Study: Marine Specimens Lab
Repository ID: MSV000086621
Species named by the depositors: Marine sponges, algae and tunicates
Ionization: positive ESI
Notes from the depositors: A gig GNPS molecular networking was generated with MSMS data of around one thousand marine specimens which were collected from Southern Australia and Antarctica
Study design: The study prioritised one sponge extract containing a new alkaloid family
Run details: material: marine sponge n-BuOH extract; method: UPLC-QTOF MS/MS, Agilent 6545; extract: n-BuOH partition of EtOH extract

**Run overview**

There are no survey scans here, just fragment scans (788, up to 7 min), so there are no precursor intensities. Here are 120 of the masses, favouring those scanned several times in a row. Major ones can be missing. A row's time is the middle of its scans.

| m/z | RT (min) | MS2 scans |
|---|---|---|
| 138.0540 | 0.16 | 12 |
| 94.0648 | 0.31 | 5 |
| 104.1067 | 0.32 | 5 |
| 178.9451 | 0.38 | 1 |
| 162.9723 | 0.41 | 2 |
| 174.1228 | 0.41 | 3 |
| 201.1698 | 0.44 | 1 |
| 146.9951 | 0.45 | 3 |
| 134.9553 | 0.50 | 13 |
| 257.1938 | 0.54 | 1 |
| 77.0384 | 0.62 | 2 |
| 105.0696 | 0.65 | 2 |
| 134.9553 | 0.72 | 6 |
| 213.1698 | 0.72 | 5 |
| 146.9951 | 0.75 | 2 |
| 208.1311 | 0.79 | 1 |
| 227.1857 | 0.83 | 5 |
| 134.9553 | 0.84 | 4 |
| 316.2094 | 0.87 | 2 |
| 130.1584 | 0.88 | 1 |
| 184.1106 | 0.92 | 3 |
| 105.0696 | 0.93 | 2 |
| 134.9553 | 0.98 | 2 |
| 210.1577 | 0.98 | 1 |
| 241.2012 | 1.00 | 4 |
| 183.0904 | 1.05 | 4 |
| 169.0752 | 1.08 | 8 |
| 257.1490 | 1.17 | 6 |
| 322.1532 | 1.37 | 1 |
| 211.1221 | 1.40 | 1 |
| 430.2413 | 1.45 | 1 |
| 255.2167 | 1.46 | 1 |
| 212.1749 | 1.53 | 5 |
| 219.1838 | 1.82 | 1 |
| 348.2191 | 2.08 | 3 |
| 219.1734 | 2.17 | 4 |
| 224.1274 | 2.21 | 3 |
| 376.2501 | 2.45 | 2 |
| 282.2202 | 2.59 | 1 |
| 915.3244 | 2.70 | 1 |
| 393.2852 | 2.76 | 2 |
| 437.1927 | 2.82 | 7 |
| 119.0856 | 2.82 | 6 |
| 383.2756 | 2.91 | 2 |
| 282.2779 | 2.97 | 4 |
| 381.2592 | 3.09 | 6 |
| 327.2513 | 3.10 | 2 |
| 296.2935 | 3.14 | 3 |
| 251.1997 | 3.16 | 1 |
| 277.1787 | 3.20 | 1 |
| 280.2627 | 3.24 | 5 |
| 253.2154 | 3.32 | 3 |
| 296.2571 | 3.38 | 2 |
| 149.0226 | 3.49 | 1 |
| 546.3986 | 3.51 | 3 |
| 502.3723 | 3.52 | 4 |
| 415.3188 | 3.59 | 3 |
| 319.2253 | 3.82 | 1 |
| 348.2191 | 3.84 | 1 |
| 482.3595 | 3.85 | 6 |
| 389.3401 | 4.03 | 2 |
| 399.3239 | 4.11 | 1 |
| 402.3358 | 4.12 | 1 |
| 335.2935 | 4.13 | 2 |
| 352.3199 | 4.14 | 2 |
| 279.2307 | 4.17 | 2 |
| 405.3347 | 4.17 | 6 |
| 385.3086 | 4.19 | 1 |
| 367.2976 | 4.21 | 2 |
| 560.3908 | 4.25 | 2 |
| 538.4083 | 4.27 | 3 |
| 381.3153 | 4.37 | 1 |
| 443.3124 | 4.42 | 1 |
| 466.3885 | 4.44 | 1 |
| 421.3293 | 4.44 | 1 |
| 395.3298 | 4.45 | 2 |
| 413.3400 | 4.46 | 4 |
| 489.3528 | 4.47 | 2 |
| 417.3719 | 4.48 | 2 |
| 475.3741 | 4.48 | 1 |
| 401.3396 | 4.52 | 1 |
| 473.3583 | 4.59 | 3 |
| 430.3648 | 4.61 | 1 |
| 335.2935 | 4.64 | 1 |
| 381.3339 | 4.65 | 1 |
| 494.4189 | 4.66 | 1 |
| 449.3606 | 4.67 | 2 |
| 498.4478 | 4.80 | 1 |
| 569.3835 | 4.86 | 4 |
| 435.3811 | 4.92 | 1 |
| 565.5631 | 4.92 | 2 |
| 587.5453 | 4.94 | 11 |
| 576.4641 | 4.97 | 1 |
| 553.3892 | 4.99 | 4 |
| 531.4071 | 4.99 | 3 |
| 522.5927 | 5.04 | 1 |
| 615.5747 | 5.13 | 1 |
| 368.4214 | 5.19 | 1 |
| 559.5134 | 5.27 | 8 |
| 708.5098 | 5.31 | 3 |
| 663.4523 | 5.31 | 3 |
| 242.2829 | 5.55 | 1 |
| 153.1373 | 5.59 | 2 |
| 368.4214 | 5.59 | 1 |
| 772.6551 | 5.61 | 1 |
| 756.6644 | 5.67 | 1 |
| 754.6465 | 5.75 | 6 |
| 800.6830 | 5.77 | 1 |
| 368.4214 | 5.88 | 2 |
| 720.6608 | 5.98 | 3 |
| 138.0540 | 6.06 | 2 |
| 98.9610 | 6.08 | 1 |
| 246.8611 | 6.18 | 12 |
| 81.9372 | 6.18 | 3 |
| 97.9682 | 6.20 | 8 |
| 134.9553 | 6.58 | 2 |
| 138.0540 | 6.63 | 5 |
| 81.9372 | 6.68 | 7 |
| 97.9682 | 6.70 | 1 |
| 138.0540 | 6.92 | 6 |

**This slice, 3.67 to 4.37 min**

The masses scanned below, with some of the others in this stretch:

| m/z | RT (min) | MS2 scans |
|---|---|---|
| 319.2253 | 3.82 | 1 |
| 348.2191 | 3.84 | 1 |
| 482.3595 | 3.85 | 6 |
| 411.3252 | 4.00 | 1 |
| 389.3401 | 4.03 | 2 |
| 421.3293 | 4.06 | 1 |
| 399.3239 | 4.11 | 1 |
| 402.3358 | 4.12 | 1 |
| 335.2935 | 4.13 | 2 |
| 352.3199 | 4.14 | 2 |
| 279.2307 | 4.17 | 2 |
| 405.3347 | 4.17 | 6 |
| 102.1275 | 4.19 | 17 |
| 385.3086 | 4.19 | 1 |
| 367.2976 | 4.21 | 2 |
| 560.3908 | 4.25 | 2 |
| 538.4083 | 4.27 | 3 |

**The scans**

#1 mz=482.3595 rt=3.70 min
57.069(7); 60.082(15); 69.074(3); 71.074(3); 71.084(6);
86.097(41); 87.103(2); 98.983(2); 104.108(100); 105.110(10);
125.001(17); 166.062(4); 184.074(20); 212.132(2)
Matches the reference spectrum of LPC O-16:0: C24H52NO6P, ion [M+H]+. The spectrum gives chain length, not branching or attachment site.
Peak formulas, by exact mass: 57.069 = C4H9+; 60.082 = C3H10N+; 71.084 = C5H11+; 86.097 = C5H12N+; 104.108 = C5H14NO+; 125.001 = C2H6O4P+

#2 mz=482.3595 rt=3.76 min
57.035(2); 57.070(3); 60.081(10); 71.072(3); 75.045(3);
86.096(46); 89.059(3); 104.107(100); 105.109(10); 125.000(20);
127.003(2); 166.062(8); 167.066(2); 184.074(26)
LPC O-16:0, C24H52NO6P, [M+H]+ (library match). Branching and the place of the chain on the backbone are not determined.
Peak formulas, by exact mass: 57.070 = C4H9+; 60.081 = C3H10N+; 75.045 = C3H7O2+; 86.096 = C5H12N+; 104.107 = C5H14NO+; 125.000 = C2H6O4P+; 184.074 = C5H15NO4P+

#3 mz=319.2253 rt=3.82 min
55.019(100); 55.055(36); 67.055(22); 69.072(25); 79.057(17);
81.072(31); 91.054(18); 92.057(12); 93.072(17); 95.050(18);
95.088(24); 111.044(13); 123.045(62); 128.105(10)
Ion formula probably C20H31O3+. Confidence 0.87.
Peak formulas, by exact mass: 55.019 = C3H3O+; 55.055 = C4H7+; 67.055 = C5H7+; 91.054 = C7H7+; 95.050 = C6H7O+; 111.044 = C6H7O2+; 123.045 = C7H7O2+

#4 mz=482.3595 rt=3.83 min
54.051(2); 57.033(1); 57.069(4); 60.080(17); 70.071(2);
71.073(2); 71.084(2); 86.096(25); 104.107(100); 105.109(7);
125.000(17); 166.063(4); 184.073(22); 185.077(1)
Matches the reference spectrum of LPC O-16:0: C24H52NO6P, ion [M+H]+. The spectrum gives chain length, not branching or attachment site.
Peak formulas, by exact mass: 57.069 = C4H9+; 60.080 = C3H10N+; 86.096 = C5H12N+; 104.107 = C5H14NO+; 125.000 = C2H6O4P+; 184.073 = C5H15NO4P+

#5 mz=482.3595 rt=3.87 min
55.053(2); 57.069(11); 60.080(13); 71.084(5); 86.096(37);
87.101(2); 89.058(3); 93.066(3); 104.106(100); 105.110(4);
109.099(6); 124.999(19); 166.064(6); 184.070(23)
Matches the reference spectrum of LPC O-16:0: C24H52NO6P, ion [M+H]+.
Peak formulas, by exact mass: 57.069 = C4H9+; 60.080 = C3H10N+; 71.084 = C5H11+; 86.096 = C5H12N+; 104.106 = C5H14NO+; 124.999 = C2H6O4P+

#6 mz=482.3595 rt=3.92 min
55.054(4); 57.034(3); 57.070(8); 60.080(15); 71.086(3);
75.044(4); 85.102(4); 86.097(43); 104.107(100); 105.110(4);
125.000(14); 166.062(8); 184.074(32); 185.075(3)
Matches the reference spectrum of LPC O-16:0: C24H52NO6P, ion [M+H]+.
Peak formulas, by exact mass: 57.070 = C4H9+; 60.080 = C3H10N+; 71.086 = C5H11+; 75.044 = C3H7O2+; 85.102 = C6H13+; 86.097 = C5H12N+; 104.107 = C5H14NO+; 125.000 = C2H6O4P+; 184.074 = C5H15NO4P+

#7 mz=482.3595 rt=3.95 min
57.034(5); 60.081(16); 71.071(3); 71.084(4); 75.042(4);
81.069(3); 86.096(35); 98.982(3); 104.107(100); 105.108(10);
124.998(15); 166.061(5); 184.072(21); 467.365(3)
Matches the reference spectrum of LPC O-16:0: C24H52NO6P, ion [M+H]+.
Peak formulas, by exact mass: 60.081 = C3H10N+; 71.084 = C5H11+; 86.096 = C5H12N+; 104.107 = C5H14NO+; 124.998 = C2H6O4P+; 184.072 = C5H15NO4P+

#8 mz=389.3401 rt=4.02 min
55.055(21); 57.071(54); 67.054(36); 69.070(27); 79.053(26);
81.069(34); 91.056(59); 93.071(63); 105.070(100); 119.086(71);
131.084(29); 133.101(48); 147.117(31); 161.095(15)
Ion formula probably C26H45O2+. Confidence 0.64.
Peak formulas, by exact mass: 55.055 = C4H7+; 57.071 = C4H9+; 67.054 = C5H7+; 69.070 = C5H9+; 79.053 = C6H7+; 81.069 = C6H9+; 93.071 = C7H9+; 105.070 = C8H9+; 119.086 = C9H11+; 131.084 = C10H11+; 133.101 = C10H13+; 147.117 = C11H15+; 161.095 = C11H13O+

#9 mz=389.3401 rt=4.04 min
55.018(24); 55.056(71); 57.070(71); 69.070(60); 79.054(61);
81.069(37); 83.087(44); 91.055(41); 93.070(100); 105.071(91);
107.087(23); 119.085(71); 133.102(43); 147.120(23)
Ion formula probably C26H45O2+. Confidence 0.64.
Peak formulas, by exact mass: 55.018 = C3H3O+; 55.056 = C4H7+; 57.070 = C4H9+; 69.070 = C5H9+; 79.054 = C6H7+; 81.069 = C6H9+; 83.087 = C6H11+; 91.055 = C7H7+; 93.070 = C7H9+; 107.087 = C8H11+; 119.085 = C9H11+; 133.102 = C10H13+

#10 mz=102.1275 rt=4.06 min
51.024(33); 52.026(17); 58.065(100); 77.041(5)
Likely formula C6H15N ([M+H]+, ion C6H16N+). Confidence 0.96.
Possible structures for C6H15N [M+H]+ (probability): Triethylamine, CCN(CC)CC: 0.38; 1,3-Dimethylbutylamine, CC(C)CC(C)N: 0.10; Dipropylamine, CCCNCCC: 0.10; N,N-dimethylbutylamine, CCCCN(C)C: 0.06; not listed: 0.36
Peak formulas, by exact mass: 58.065 = C3H8N+

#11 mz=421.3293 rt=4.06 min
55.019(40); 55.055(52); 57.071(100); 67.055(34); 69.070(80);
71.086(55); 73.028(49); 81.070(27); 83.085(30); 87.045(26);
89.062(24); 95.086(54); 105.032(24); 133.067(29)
Ion formula probably C26H45O4+. Confidence 0.80.
Peak formulas, by exact mass: 55.019 = C3H3O+; 55.055 = C4H7+; 57.071 = C4H9+; 67.055 = C5H7+; 69.070 = C5H9+; 71.086 = C5H11+; 73.028 = C3H5O2+; 81.070 = C6H9+; 83.085 = C6H11+; 87.045 = C4H7O2+; 95.086 = C7H11+

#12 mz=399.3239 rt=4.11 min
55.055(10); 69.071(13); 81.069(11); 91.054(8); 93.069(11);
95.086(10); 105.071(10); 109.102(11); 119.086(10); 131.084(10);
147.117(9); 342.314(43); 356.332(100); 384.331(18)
Ion formula probably C27H43O2+. This scan alone may not settle the call. Some main peaks are unassigned, so the spectrum may be mixed.

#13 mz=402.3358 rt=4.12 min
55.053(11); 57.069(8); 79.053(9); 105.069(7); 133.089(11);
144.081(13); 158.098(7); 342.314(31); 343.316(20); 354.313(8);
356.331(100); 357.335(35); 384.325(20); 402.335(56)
Likely formula C26H43NO2 ([M+H]+, ion C26H44NO2+). Confidence 0.70.
Peak formulas, by exact mass: 55.053 = C4H7+; 57.069 = C4H9+; 79.053 = C6H7+; 105.069 = C8H9+; 144.081 = C10H10N+; 342.314 = C24H40N+; 354.313 = C25H40N+; 356.331 = C25H42N+; 384.325 = C26H42NO+; 402.335 = C26H44NO2+ precursor

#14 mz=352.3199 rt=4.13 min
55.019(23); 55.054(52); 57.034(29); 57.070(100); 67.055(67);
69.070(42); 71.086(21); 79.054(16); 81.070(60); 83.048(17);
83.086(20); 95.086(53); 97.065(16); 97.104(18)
Ion formula C22H42NO2+; adduct and structure open. Confidence 0.99.
Peak formulas, by exact mass: 55.019 = C3H3O+; 55.054 = C4H7+; 57.034 = C3H5O+; 57.070 = C4H9+; 67.055 = C5H7+; 69.070 = C5H9+; 71.086 = C5H11+; 79.054 = C6H7+; 81.070 = C6H9+; 83.048 = C5H7O+; 83.086 = C6H11+; 95.086 = C7H11+; 97.065 = C6H9O+

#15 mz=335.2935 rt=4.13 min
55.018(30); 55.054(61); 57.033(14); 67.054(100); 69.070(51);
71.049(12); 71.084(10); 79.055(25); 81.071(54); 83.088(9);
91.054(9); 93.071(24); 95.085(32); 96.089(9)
Ion formula C22H39O2+; adduct and structure open. Confidence 0.99.
Peak formulas, by exact mass: 55.018 = C3H3O+; 55.054 = C4H7+; 57.033 = C3H5O+; 67.054 = C5H7+; 69.070 = C5H9+; 71.049 = C4H7O+; 71.084 = C5H11+; 79.055 = C6H7+; 81.071 = C6H9+; 91.054 = C7H7+; 93.071 = C7H9+; 95.085 = C7H11+

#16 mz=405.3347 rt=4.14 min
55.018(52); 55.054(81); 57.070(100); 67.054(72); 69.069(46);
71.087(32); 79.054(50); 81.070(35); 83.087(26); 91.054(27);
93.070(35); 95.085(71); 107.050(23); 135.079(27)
Ion formula C26H45O3+; adduct and structure open. Confidence 0.97.
Peak formulas, by exact mass: 55.018 = C3H3O+; 55.054 = C4H7+; 57.070 = C4H9+; 67.054 = C5H7+; 69.069 = C5H9+; 71.087 = C5H11+; 79.054 = C6H7+; 81.070 = C6H9+; 83.087 = C6H11+; 91.054 = C7H7+; 93.070 = C7H9+; 95.085 = C7H11+; 107.050 = C7H7O+; 135.079 = C9H11O+

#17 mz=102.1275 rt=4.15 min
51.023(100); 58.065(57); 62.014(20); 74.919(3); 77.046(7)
Likely formula C6H15N ([M+H]+, ion C6H16N+).

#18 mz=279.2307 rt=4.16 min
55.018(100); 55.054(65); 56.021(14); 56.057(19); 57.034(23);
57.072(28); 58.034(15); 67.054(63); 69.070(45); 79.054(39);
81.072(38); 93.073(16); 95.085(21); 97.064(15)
Ion formula C18H31O2+; adduct and structure open. Confidence 1.00.
Peak formulas, by exact mass: 55.018 = C3H3O+; 55.054 = C4H7+; 57.034 = C3H5O+; 67.054 = C5H7+; 69.070 = C5H9+; 79.054 = C6H7+; 95.085 = C7H11+; 97.064 = C6H9O+

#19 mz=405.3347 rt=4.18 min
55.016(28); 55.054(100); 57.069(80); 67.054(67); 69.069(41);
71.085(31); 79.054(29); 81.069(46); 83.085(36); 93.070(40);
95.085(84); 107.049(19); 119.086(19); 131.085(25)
Ion formula C26H45O3+; adduct and structure open. Confidence 0.97.
Peak formulas, by exact mass: 55.016 = C3H3O+; 55.054 = C4H7+; 57.069 = C4H9+; 67.054 = C5H7+; 69.069 = C5H9+; 71.085 = C5H11+; 79.054 = C6H7+; 81.069 = C6H9+; 83.085 = C6H11+; 93.070 = C7H9+; 95.085 = C7H11+; 107.049 = C7H7O+; 119.086 = C9H11+; 131.085 = C10H11+

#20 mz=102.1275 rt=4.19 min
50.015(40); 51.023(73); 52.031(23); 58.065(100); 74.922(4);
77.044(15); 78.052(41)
[M+H]+ of C6H15N, probably Triethylamine, CCN(CC)CC.

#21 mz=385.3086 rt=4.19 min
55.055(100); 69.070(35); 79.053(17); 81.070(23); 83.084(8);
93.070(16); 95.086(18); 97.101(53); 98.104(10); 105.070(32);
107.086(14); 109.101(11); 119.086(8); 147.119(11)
Likely formula C26H40O2 ([M+H]+, ion C26H41O2+). Confidence 0.86.
Peak formulas, by exact mass: 55.055 = C4H7+; 69.070 = C5H9+; 79.053 = C6H7+; 81.070 = C6H9+; 83.084 = C6H11+; 93.070 = C7H9+; 95.086 = C7H11+; 97.101 = C7H13+; 105.070 = C8H9+; 107.086 = C8H11+; 109.101 = C8H13+; 119.086 = C9H11+

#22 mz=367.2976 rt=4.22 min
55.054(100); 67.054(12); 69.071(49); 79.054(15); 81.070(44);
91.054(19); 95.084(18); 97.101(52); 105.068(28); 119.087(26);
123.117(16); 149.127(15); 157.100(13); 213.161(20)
Appears at about the same time as scan 21, and together they fit one molecule, C26H40O2, as [M+H]+ there and [M+H-H2O]+ here. The ion is then C26H39O+.
Peak formulas, by exact mass: 55.054 = C4H7+; 67.054 = C5H7+; 69.071 = C5H9+; 79.054 = C6H7+; 81.070 = C6H9+; 91.054 = C7H7+; 95.084 = C7H11+; 97.101 = C7H13+; 119.087 = C9H11+; 123.117 = C9H15+; 157.100 = C12H13+

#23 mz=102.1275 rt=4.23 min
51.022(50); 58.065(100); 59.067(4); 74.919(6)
[M+H]+ of C6H15N, probably Triethylamine, CCN(CC)CC. Confidence 0.76.
Possible structures for C6H15N [M+H]+ (probability): Triethylamine, CCN(CC)CC: 0.76; not listed: 0.24
Peak formulas, by exact mass: 58.065 = C3H8N+

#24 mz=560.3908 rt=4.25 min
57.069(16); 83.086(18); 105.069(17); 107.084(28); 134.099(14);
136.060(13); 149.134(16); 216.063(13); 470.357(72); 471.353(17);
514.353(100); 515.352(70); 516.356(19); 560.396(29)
Neutral losses: C2H6O to 514.353. Fragments with one fitting formula: 149.134 C11H17+, 83.086 C6H11+, 57.069 C4H9+.

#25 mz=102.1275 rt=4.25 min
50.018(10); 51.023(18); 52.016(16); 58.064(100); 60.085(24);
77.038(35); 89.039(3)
Ion formula C6H16N+; adduct and structure open. This scan alone may not settle the call.

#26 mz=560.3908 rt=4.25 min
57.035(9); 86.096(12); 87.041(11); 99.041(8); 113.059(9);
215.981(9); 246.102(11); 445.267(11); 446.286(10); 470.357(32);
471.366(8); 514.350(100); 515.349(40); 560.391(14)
Neutral losses: C2H6O to 514.350. Fragments with one fitting formula: 86.096 C5H12N+, 57.035 C3H5O+.

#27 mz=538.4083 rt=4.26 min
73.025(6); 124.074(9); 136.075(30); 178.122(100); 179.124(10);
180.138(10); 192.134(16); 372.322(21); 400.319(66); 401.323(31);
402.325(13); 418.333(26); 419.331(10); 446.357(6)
Ion formula probably C31H56NO6+. Confidence 0.54.
Peak formulas, by exact mass: 136.075 = C8H10NO+; 178.122 = C11H16NO+; 180.138 = C11H18NO+; 418.333 = C26H44NO3+; 419.331 = C30H43O+

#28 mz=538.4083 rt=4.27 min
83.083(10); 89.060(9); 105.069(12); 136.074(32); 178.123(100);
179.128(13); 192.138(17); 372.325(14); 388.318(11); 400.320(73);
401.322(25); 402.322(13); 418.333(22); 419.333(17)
Fragments with one fitting formula: 89.060 C4H9O2+.

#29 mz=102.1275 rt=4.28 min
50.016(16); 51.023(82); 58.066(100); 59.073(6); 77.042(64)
Likely formula C6H15N ([M+H]+, ion C6H16N+).

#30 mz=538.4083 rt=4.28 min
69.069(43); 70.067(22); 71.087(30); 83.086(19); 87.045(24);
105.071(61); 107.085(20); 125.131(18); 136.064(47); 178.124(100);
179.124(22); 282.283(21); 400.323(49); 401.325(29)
Fragments with one fitting formula: 125.131 C9H17+, 105.071 C8H9+, 87.045 C4H7O2+, 83.086 C6H11+, 69.069 C5H9+.

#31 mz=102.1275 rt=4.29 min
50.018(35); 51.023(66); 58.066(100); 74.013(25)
Likely formula C6H15N ([M+H]+, ion C6H16N+).

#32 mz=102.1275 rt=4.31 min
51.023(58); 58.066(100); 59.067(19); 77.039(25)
[M+H]+ of C6H15N, probably Triethylamine, CCN(CC)CC.

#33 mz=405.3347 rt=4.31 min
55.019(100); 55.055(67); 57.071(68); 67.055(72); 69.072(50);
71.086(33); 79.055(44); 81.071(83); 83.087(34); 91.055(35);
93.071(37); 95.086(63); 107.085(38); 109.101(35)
Ion formula C26H45O3+; adduct and structure open. This scan alone may not settle the call. Confidence 0.95.
Peak formulas, by exact mass: 55.019 = C3H3O+; 55.055 = C4H7+; 57.071 = C4H9+; 67.055 = C5H7+; 71.086 = C5H11+; 79.055 = C6H7+; 81.071 = C6H9+; 91.055 = C7H7+; 93.071 = C7H9+; 95.086 = C7H11+; 107.085 = C8H11+; 109.101 = C8H13+

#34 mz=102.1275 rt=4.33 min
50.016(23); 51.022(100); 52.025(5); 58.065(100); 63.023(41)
Likely formula C6H15N ([M+H]+, ion C6H16N+).

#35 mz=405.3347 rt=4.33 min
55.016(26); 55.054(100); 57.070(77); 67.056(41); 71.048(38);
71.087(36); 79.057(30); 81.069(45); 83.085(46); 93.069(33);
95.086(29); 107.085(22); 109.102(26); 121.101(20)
Ion formula C26H45O3+; adduct and structure open. This scan alone may not settle the call. Confidence 0.95.
Peak formulas, by exact mass: 55.016 = C3H3O+; 55.054 = C4H7+; 57.070 = C4H9+; 67.056 = C5H7+; 71.048 = C4H7O+; 71.087 = C5H11+; 81.069 = C6H9+; 83.085 = C6H11+; 93.069 = C7H9+; 95.086 = C7H11+; 107.085 = C8H11+; 109.102 = C8H13+; 121.101 = C9H13+

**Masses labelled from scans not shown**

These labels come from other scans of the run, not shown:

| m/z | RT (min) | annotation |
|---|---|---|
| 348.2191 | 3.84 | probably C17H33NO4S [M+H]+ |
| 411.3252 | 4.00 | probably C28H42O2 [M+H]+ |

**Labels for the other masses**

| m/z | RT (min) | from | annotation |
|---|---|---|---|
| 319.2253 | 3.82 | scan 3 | tentatively C20H31O3+ |
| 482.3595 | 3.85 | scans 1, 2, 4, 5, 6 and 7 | putatively LPC O-16:0, C24H52NO6P [M+H]+ |
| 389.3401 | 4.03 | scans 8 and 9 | tentatively C26H45O2+ |
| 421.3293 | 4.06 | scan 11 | tentatively C26H45O4+ |
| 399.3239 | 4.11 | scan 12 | tentatively C27H43O2+ (the spectrum may be mixed) |
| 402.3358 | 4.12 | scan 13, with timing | probably [M+NH4]+ of the molecule that gives 385.3086 (C26H40O2) |
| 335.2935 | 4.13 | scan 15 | C22H39O2+ |
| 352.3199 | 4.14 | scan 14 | C22H42NO2+ |
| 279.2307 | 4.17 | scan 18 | C18H31O2+ |
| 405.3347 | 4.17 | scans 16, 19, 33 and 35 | C26H45O3+ |
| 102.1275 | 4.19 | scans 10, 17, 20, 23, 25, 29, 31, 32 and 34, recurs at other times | likely Triethylamine, C6H15N [M+H]+, usually a lab contaminant (perhaps background, or a peak's tail) |
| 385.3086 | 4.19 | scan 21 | probably C26H40O2 [M+H]+ |
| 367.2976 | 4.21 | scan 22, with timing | probably [M+H-H2O]+ of the molecule that gives 385.3086 (C26H40O2) |
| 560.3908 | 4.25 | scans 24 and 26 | unknown |
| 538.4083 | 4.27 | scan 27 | tentatively C31H56NO6+ |

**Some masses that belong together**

- At 4.19 min, 3 masses probably come from one molecule, C26H40O2: 385.3086 [M+H]+, 402.3358 [M+NH4]+ and 367.2976 [M+H-H2O]+.